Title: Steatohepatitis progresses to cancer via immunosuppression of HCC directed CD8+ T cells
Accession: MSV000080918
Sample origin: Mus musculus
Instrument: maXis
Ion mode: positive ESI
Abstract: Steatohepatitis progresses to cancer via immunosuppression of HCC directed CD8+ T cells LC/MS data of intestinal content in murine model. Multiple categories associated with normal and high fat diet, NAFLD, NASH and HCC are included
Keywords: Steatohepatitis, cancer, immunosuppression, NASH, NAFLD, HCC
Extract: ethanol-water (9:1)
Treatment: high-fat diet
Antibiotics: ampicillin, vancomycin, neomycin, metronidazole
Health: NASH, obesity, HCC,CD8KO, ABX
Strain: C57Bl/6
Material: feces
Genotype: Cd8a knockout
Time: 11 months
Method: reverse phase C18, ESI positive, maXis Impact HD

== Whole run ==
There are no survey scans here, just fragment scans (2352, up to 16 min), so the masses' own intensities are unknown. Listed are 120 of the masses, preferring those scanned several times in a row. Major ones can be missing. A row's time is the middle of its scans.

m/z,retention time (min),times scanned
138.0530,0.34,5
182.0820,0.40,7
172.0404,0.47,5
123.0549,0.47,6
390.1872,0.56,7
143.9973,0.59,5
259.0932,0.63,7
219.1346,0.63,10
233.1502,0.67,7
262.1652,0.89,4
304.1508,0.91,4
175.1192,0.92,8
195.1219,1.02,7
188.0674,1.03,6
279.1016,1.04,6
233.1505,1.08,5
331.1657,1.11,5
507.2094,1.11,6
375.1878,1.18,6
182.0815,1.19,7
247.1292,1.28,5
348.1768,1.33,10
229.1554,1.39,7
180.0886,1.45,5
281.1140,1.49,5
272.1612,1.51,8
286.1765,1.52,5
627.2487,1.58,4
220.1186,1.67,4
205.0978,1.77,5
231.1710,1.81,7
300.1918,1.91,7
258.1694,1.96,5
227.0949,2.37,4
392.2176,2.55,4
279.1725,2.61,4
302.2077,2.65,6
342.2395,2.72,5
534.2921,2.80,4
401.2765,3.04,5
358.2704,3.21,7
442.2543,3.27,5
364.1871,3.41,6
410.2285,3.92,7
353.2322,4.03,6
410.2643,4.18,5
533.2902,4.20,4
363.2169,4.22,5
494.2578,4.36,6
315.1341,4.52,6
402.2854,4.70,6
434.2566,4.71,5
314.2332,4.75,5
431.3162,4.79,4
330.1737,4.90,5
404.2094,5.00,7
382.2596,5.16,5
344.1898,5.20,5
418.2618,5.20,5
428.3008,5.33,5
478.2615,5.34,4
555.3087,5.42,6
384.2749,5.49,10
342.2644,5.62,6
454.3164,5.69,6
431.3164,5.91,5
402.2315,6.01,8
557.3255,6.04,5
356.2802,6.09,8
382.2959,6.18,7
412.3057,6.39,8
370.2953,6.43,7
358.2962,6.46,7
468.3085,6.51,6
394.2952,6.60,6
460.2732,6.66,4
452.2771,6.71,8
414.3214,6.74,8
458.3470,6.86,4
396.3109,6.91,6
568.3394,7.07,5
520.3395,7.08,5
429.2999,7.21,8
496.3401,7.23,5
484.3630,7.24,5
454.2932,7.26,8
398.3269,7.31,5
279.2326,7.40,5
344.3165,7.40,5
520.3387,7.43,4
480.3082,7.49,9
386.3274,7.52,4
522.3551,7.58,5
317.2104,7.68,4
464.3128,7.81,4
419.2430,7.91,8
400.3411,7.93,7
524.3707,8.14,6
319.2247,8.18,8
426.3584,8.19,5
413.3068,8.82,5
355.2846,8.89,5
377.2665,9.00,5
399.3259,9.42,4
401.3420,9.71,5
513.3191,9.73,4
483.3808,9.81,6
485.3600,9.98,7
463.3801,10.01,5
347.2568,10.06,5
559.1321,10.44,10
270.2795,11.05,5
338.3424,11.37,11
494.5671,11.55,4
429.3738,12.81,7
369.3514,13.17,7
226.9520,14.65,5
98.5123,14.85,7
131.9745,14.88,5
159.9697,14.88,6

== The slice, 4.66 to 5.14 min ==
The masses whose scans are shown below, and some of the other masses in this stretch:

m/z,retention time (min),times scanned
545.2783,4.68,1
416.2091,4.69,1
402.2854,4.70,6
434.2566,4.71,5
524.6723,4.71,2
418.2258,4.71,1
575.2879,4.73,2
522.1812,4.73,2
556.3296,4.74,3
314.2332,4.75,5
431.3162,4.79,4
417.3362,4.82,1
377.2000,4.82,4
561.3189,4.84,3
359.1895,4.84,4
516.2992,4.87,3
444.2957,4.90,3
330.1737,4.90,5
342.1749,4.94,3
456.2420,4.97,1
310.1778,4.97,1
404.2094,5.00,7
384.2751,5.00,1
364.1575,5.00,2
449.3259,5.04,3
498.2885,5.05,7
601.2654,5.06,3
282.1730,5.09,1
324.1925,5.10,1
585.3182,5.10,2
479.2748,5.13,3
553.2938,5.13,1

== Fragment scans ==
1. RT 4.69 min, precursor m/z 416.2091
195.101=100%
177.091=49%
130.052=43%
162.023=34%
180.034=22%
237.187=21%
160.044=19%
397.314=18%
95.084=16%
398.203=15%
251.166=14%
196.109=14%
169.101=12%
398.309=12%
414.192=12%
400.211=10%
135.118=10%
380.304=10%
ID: Low-mass fragments fit 135.118 C10H15+. Ranked ion formulas (unconfirmed): C20H34NO6S+ 0.16. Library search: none.

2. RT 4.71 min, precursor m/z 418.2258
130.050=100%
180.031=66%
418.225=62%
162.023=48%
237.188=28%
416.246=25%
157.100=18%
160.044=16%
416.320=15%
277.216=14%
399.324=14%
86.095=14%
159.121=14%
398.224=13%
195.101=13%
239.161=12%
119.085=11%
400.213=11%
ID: Ion formula probably C23H32NO6+. A better scan would help confirm this.

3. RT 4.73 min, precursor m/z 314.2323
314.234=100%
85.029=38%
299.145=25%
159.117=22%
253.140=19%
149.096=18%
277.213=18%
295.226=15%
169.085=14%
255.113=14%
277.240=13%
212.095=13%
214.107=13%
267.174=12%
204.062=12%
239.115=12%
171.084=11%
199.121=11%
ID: Ion formula probably C17H32NO4+. A better scan would help confirm this.

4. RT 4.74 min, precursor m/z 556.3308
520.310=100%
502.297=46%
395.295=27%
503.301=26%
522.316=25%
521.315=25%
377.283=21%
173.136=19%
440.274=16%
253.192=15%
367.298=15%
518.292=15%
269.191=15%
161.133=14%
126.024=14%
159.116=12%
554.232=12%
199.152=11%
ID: Ion formula C29H50NO7S+; adduct and structure open. Confidence 0.99. Likely class: Steroids and steroid derivatives.
Annotated peaks: m/z 159.116 C12H15+; m/z 161.133 C12H17+; m/z 173.136 C10H21S+; m/z 199.152 C12H23S+; m/z 367.298 C26H39O+; m/z 377.283 C27H37O+; m/z 502.297 C29H44NO4S+ loss of 3 H2O; m/z 503.301 C26H47O7S+ loss of C3H3N; m/z 520.310 C29H46NO5S+ loss of 2 H2O

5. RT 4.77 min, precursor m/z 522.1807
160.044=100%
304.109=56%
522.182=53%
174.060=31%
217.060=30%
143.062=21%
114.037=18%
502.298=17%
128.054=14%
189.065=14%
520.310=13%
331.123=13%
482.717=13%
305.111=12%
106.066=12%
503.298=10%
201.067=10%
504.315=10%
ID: C26H28N5O5S+; most likely C26H27N5O5S as [M+H]+. No structure assigned. Confidence 0.75.
Annotated peaks: m/z 106.066 C7H8N+; m/z 114.037 C5H8NS+; m/z 128.054 C6H10NS+; m/z 143.062 C9H7N2+; m/z 160.044 C6H10NO2S+; m/z 174.060 C7H12NO2S+; m/z 189.065 C10H9N2O2+; m/z 522.182 C26H28N5O5S+ precursor

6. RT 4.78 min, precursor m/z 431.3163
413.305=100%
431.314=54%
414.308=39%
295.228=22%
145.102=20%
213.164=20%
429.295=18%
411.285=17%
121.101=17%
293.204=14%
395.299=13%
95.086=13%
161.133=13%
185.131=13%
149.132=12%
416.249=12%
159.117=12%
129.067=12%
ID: Ion formula C27H43O4+; adduct and structure open. Confidence 0.94.
Annotated peaks: m/z 95.086 C7H11+; m/z 121.101 C9H13+; m/z 145.102 C11H13+; m/z 149.132 C11H17+; m/z 159.117 C12H15+; m/z 161.133 C12H17+; m/z 185.131 C14H17+; m/z 213.164 C16H21+; m/z 295.228 C18H31O3+ loss of C9H12O; m/z 413.305 C27H41O3+ loss of H2O; m/z 431.314 C27H43O4+ precursor

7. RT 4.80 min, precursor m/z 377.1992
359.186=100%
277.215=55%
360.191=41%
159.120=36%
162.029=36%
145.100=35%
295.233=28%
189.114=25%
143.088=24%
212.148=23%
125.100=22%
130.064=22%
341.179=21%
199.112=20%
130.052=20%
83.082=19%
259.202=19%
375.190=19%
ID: Ion formula probably C21H30ClN2O2+. A better scan would help confirm this. Confidence 0.73.
Structure candidates for C21H29ClN2O2 [M+H]+, most likely first: CNCC(O)c1ccc(Cl)c(C(=O)NCC23CC4CC(CC(C4)C2)C3)c1 0.24; CC1(C)C2CCC1(C(O)CN1CCN(c3ccc(Cl)cc3)CC1)C(=O)C2 0.03; something else 0.73
Annotated peaks: m/z 130.064 C9H8N+; m/z 145.100 C11H13+; m/z 189.114 C9H18ClN2+ loss of C12H12O2; m/z 199.112 C14H15O+ loss of C7H15ClN2O; m/z 277.215 C18H29O2+ loss of C3HClN2; m/z 341.179 C21H26ClN2+ loss of 2 H2O; m/z 359.186 C21H28ClN2O+ loss of H2O

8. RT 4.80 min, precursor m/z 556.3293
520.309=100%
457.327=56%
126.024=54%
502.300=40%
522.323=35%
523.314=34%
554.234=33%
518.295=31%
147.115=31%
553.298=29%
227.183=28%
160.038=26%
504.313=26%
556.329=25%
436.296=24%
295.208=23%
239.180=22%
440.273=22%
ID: Ion formula probably C29H50NO7S+. Confidence 0.70. Likely class: Steroids and steroid derivatives.
Annotated peaks: m/z 160.038 C9H6NO2+; m/z 227.183 C14H27S+; m/z 239.180 C18H23+; m/z 457.327 C29H45O4+; m/z 502.300 C29H44NO4S+ loss of 3 H2O; m/z 520.309 C29H46NO5S+ loss of 2 H2O; m/z 556.329 C29H50NO7S+ precursor

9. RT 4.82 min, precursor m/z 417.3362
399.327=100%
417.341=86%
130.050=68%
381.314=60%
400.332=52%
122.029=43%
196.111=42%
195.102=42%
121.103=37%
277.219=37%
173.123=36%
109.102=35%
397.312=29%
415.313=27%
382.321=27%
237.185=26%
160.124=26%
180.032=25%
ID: Precursor loses H2O to 399.327, 2 H2O to 381.314. Low-mass fragments fit 109.102 C8H13+. No formula scored well. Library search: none.

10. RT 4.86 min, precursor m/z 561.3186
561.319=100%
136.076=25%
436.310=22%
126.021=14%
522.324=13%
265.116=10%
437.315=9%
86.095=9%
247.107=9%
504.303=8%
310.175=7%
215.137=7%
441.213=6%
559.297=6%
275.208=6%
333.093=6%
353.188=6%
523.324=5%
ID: Low-mass fragments fit 86.095 C5H12N+. Often a marker: 86.095 (leucine or isoleucine immonium); isomers are possible. No formula scored well. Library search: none.

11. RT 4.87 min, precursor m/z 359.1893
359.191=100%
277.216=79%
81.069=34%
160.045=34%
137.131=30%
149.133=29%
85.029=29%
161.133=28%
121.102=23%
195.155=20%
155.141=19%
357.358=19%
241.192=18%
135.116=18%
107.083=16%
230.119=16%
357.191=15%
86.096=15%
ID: Low-mass fragments fit 149.133 C11H17+, 121.102 C9H13+, 86.096 C5H12N+, 85.029 C4H5O2+. Often a marker: 86.096 (leucine or isoleucine immonium); isomers are possible. No formula scored well. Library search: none.

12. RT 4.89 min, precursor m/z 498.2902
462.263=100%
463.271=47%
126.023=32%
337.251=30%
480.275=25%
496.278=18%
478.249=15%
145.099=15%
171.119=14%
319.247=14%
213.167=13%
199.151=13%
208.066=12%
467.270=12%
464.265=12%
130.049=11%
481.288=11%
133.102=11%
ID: Ion formula C26H44NO6S+; adduct and structure open. Confidence 0.92. Likely class: Steroids and steroid derivatives.
Annotated peaks: m/z 126.023 C2H8NO3S+; m/z 130.049 C5H8NO3+; m/z 133.102 C10H13+; m/z 171.119 C10H19S+; m/z 199.151 C12H23S+; m/z 213.167 C13H25S+; m/z 337.251 C24H33O+; m/z 462.263 C26H40NO4S+ loss of 2 H2O; m/z 480.275 C26H42NO5S+ loss of H2O

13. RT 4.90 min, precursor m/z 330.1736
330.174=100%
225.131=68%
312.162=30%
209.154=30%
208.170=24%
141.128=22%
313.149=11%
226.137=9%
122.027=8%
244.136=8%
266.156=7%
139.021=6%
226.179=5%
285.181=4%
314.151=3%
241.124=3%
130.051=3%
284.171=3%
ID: C16H28NO4S+; most likely C16H27NO4S as [M+H]+. No structure assigned. Confidence 0.91. Likely class: Carboxylic acids and derivatives.
Annotated peaks: m/z 122.027 C3H8NO2S+; m/z 130.051 C5H8NO3+; m/z 139.021 C7H7OS+ loss of C9H21NO3; m/z 141.128 C9H17O+ loss of C7H11NO3S; m/z 208.170 C13H22NO+ loss of C3H6O3S; m/z 209.154 C13H21O2+ loss of C3H7NO2S; m/z 225.131 C13H21OS+ loss of C3H7NO3; m/z 226.179 C13H24NO2+ loss of C3H4O2S; m/z 241.124 C13H21O2S+ loss of C3H7NO2; m/z 244.136 C12H22NO2S+ loss of C4H6O2; m/z 266.156 C15H24NOS+ loss of CH2O2 + H2O; m/z 312.162 C16H26NO3S+ loss of H2O; m/z 313.149 C16H25O4S+ loss of NH3; m/z 330.174 C16H28NO4S+ precursor

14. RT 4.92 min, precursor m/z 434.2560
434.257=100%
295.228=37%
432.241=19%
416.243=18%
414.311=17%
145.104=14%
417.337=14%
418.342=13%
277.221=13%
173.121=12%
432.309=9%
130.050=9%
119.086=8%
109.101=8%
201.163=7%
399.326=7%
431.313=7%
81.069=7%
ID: Precursor loses H2O to 416.243. Ranked ion formulas (unconfirmed): C21H40NO6S+ 0.29. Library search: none.

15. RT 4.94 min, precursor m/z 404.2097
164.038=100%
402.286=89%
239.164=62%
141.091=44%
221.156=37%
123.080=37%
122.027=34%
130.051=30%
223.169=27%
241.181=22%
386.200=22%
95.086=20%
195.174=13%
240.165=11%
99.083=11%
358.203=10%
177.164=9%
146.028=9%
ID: C19H34NO6S+; most likely C19H33NO6S as [M+H]+. No structure assigned. Confidence 0.79. Likely class: Carboxylic acids and derivatives.
Annotated peaks: m/z 95.086 C7H11+; m/z 122.027 C3H8NO2S+; m/z 123.080 C8H11O+; m/z 130.051 C5H8NO3+; m/z 141.091 C8H13O2+; m/z 146.028 C5H8NO2S+; m/z 164.038 C5H10NO3S+; m/z 177.164 C13H21+; m/z 195.174 C13H23O+; m/z 223.169 C14H23O2+ loss of C5H11NO4S; m/z 239.164 C14H23O3+ loss of C5H11NO3S; m/z 241.181 C14H25O3+ loss of C5H9NO3S; m/z 358.203 C18H32NO4S+ loss of CH2O2; m/z 386.200 C19H32NO5S+ loss of H2O

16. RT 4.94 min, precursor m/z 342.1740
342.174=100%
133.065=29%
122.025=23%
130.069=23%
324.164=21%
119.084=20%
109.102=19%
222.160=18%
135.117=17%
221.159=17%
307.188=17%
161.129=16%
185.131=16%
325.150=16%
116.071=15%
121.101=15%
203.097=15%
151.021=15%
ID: Ion formula probably C17H28NO4S+. A better scan would help confirm this. Confidence 0.71.
Annotated peaks: m/z 109.102 C8H13+; m/z 116.071 C5H10NO2+; m/z 121.101 C9H13+; m/z 122.025 C6H4NO2+; m/z 130.069 C6H12NS+; m/z 133.065 C9H9O+; m/z 135.117 C10H15+; m/z 151.021 C8H7OS+ loss of C9H21NO3; m/z 185.131 C14H17+; m/z 221.159 C11H25O2S+ loss of C6H3NO2; m/z 324.164 C17H26NO3S+ loss of H2O; m/z 325.150 C17H25O4S+ loss of NH3; m/z 342.174 C17H28NO4S+ precursor

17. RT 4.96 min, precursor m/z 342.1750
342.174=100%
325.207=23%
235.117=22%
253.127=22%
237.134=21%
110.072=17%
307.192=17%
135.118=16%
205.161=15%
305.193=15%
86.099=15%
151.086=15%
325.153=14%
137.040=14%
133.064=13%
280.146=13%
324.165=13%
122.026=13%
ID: Ion formula probably C17H28NO4S+. A better scan would help confirm this. Confidence 0.70.
Annotated peaks: m/z 122.026 C3H8NO2S+; m/z 133.064 C9H9O+; m/z 135.118 C10H15+; m/z 137.040 C8H9S+; m/z 235.117 C14H19OS+ loss of C3H9NO3; m/z 253.127 C14H21O2S+ loss of C3H7NO2; m/z 324.165 C17H26NO3S+ loss of H2O; m/z 342.174 C17H28NO4S+ precursor

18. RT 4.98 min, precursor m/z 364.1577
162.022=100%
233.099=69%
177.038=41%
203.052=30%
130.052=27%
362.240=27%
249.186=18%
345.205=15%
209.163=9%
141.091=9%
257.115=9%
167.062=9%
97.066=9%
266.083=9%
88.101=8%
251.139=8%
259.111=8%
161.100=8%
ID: No formula scored well. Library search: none.

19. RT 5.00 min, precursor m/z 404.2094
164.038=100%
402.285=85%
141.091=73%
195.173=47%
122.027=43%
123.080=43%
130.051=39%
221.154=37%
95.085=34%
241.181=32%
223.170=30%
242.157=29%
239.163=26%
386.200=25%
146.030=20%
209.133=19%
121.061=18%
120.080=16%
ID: Ion formula probably C19H34NO6S+. Confidence 0.60.
Annotated peaks: m/z 95.085 C7H11+; m/z 120.080 C8H10N+; m/z 122.027 C3H8NO2S+; m/z 123.080 C8H11O+; m/z 130.051 C5H8NO3+; m/z 141.091 C8H13O2+; m/z 164.038 C5H10NO3S+; m/z 195.173 C13H23O+; m/z 209.133 C16H17+; m/z 221.154 C14H21O2+ loss of C5H13NO4S; m/z 223.170 C14H23O2+ loss of C5H11NO4S; m/z 239.163 C14H23O3+ loss of C5H11NO3S; m/z 241.181 C14H25O3+ loss of C5H9NO3S; m/z 242.157 C13H24NOS+ loss of C6H10O5; m/z 386.200 C19H32NO5S+ loss of H2O

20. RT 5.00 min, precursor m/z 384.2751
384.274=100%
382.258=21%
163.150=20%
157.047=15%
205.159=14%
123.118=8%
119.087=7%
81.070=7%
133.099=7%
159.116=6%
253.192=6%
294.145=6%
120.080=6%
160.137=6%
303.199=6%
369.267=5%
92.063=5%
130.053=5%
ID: Ion formula probably C21H38NO5+. A better scan would help confirm this.

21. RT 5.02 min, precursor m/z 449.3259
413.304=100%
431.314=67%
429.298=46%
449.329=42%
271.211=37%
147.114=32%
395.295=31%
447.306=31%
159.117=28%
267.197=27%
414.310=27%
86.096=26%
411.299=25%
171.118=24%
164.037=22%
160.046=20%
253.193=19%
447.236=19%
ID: Precursor loses H2O to 431.314, 2 H2O to 413.304, 3 H2O to 395.295. Low-mass fragments fit 86.096 C5H12N+. Often a marker: 86.096 (leucine or isoleucine immonium); isomers are possible. No formula scored well. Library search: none.

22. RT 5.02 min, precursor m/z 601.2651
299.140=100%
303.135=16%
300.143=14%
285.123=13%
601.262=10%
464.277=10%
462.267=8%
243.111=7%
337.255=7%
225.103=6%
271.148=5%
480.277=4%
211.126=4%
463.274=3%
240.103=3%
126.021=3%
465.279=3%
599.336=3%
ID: C33H37N4O7+; most likely C33H36N4O7 as [M+H]+. No structure assigned. Confidence 0.88. Likely class: Tetrapyrroles and derivatives.
Annotated peaks: m/z 225.103 C14H13N2O+; m/z 285.123 C16H17N2O3+; m/z 601.262 C33H37N4O7+ precursor

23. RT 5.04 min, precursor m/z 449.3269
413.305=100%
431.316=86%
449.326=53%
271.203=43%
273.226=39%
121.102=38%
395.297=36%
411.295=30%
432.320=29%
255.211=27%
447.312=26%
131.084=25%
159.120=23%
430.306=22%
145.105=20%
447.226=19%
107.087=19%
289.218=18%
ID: Ion formula C27H45O5+; adduct and structure open. Confidence 0.94.
Annotated peaks: m/z 107.087 C8H11+; m/z 121.102 C9H13+; m/z 131.084 C10H11+; m/z 255.211 C19H27+ loss of C8H18O5; m/z 271.203 C19H27O+ loss of C8H18O4; m/z 289.218 C19H29O2+ loss of C8H16O3; m/z 395.297 C27H39O2+ loss of 3 H2O; m/z 413.305 C27H41O3+ loss of 2 H2O; m/z 431.316 C27H43O4+ loss of H2O; m/z 449.326 C27H45O5+ precursor

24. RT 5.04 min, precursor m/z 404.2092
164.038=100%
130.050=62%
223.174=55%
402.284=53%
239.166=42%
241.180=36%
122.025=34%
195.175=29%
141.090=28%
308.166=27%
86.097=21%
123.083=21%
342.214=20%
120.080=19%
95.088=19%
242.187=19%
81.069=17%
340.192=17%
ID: C19H34NO6S+; most likely C19H33NO6S as [M+H]+. No structure assigned. A better scan would help confirm this. Confidence 0.74.
Annotated peaks: m/z 81.069 C6H9+; m/z 86.097 C5H12N+; m/z 120.080 C8H10N+; m/z 122.025 C6H4NO2+; m/z 130.050 C5H8NO3+; m/z 141.090 C8H13O2+; m/z 164.038 C5H10NO3S+; m/z 195.175 C13H23O+; m/z 241.180 C14H25O3+ loss of C5H9NO3S; m/z 308.166 C17H26NO2S+

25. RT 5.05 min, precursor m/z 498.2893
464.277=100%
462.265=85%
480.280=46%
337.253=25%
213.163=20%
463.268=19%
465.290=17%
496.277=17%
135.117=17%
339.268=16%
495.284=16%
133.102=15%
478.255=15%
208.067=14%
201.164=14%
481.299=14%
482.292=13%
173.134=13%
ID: Ion formula C26H44NO6S+; adduct and structure open. Confidence 0.91. Likely class: Steroids and steroid derivatives.
Annotated peaks: m/z 133.102 C10H13+; m/z 135.117 C10H15+; m/z 201.164 C15H21+; m/z 213.163 C16H21+; m/z 462.265 C26H40NO4S+ loss of 2 H2O; m/z 480.280 C26H42NO5S+ loss of H2O

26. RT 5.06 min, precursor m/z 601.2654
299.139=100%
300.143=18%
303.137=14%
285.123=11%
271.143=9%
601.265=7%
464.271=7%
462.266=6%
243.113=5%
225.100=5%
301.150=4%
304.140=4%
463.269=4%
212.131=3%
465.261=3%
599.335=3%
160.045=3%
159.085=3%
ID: C33H37N4O7+; most likely C33H36N4O7 as [M+H]+. No structure assigned. Confidence 0.90. Likely class: Tetrapyrroles and derivatives.
Annotated peaks: m/z 243.113 C14H15N2O2+; m/z 285.123 C16H17N2O3+; m/z 299.139 C17H19N2O3+; m/z 464.271 C31H34N3O+ loss of C2H3NO6; m/z 601.265 C33H37N4O7+ precursor

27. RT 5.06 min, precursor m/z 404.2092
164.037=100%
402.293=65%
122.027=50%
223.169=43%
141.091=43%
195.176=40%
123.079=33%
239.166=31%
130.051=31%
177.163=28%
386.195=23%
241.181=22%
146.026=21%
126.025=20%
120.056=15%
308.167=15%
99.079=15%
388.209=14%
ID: Ion formula probably C19H34NO6S+. Confidence 0.58.
Annotated peaks: m/z 99.079 C6H11O+; m/z 122.027 C3H8NO2S+; m/z 123.079 C8H11O+; m/z 130.051 C5H8NO3+; m/z 141.091 C8H13O2+; m/z 146.026 C5H8NO2S+; m/z 164.037 C5H10NO3S+; m/z 177.163 C13H21+; m/z 195.176 C13H23O+; m/z 223.169 C14H23O2+ loss of C5H11NO4S; m/z 239.166 C14H23O3+ loss of C5H11NO3S; m/z 241.181 C14H25O3+ loss of C5H9NO3S; m/z 308.167 C17H26NO2S+

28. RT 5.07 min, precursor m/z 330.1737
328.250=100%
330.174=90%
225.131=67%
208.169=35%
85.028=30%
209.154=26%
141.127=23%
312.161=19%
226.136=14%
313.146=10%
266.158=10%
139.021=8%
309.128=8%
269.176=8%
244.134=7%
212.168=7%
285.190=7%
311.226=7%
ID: Ion formula probably C16H28NO4S+. Confidence 0.70.
Annotated peaks: m/z 85.028 C4H5O2+; m/z 139.021 C7H7OS+ loss of C9H21NO3; m/z 141.127 C9H17O+ loss of C7H11NO3S; m/z 208.169 C13H22NO+ loss of C3H6O3S; m/z 209.154 C13H21O2+ loss of C3H7NO2S; m/z 225.131 C13H21OS+ loss of C3H7NO3; m/z 266.158 C15H24NOS+ loss of CH2O2 + H2O; m/z 269.176 C15H25O4+ loss of CH3NS; m/z 312.161 C16H26NO3S+ loss of H2O; m/z 313.146 C16H25O4S+ loss of NH3; m/z 330.174 C16H28NO4S+ precursor

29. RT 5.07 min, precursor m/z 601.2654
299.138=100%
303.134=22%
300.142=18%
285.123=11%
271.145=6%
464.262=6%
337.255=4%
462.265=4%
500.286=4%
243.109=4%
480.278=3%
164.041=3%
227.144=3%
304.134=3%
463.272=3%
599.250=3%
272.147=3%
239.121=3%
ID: C33H37N4O7+; most likely C33H36N4O7 as [M+H]+. No structure assigned. Confidence 0.90. Likely class: Tetrapyrroles and derivatives.
Annotated peaks: m/z 271.145 C16H19N2O2+; m/z 285.123 C16H17N2O3+; m/z 299.138 C17H19N2O3+; m/z 303.134 C16H19N2O4+; m/z 464.262 C32H34NO2+ loss of CH3N3O5

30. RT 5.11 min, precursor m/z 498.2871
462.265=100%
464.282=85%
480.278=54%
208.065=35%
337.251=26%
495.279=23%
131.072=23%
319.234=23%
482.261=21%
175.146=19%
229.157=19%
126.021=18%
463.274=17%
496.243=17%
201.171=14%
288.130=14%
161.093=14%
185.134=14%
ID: Ion formula probably C26H44NO6S+. Confidence 0.83. Likely class: Steroids and steroid derivatives.
Annotated peaks: m/z 126.021 C2H8NO3S+; m/z 131.072 C6H11O3+; m/z 208.065 C7H14NO4S+; m/z 229.157 C16H21O+; m/z 337.251 C24H33O+; m/z 462.265 C26H40NO4S+ loss of 2 H2O; m/z 480.278 C26H42NO5S+ loss of H2O; m/z 482.261 C25H40NO6S+ loss of CH4

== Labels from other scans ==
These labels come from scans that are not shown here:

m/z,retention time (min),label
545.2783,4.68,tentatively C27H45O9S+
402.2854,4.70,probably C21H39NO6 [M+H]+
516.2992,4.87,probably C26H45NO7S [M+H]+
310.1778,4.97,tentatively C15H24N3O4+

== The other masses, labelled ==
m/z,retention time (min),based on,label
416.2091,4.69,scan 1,unlabelled
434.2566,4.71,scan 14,unlabelled
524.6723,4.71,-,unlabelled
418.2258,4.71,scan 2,tentatively C23H32NO6+
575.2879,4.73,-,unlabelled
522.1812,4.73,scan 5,probably C26H27N5O5S [M+H]+
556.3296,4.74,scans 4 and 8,C29H50NO7S+
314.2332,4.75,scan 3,tentatively C17H32NO4+
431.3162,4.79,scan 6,C27H43O4+
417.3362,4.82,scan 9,unlabelled
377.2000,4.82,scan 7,tentatively C21H30ClN2O2+
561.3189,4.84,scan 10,unlabelled
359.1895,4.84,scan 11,unlabelled
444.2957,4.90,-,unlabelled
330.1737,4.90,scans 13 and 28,probably C16H27NO4S [M+H]+
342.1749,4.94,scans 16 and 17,tentatively C17H28NO4S+
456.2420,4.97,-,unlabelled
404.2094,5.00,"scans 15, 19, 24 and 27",probably C19H33NO6S [M+H]+
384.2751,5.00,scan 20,tentatively C21H38NO5+
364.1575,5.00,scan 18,unlabelled
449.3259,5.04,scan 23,C27H45O5+
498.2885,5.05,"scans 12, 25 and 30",C26H44NO6S+
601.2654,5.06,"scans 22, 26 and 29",probably C33H36N4O7 [M+H]+
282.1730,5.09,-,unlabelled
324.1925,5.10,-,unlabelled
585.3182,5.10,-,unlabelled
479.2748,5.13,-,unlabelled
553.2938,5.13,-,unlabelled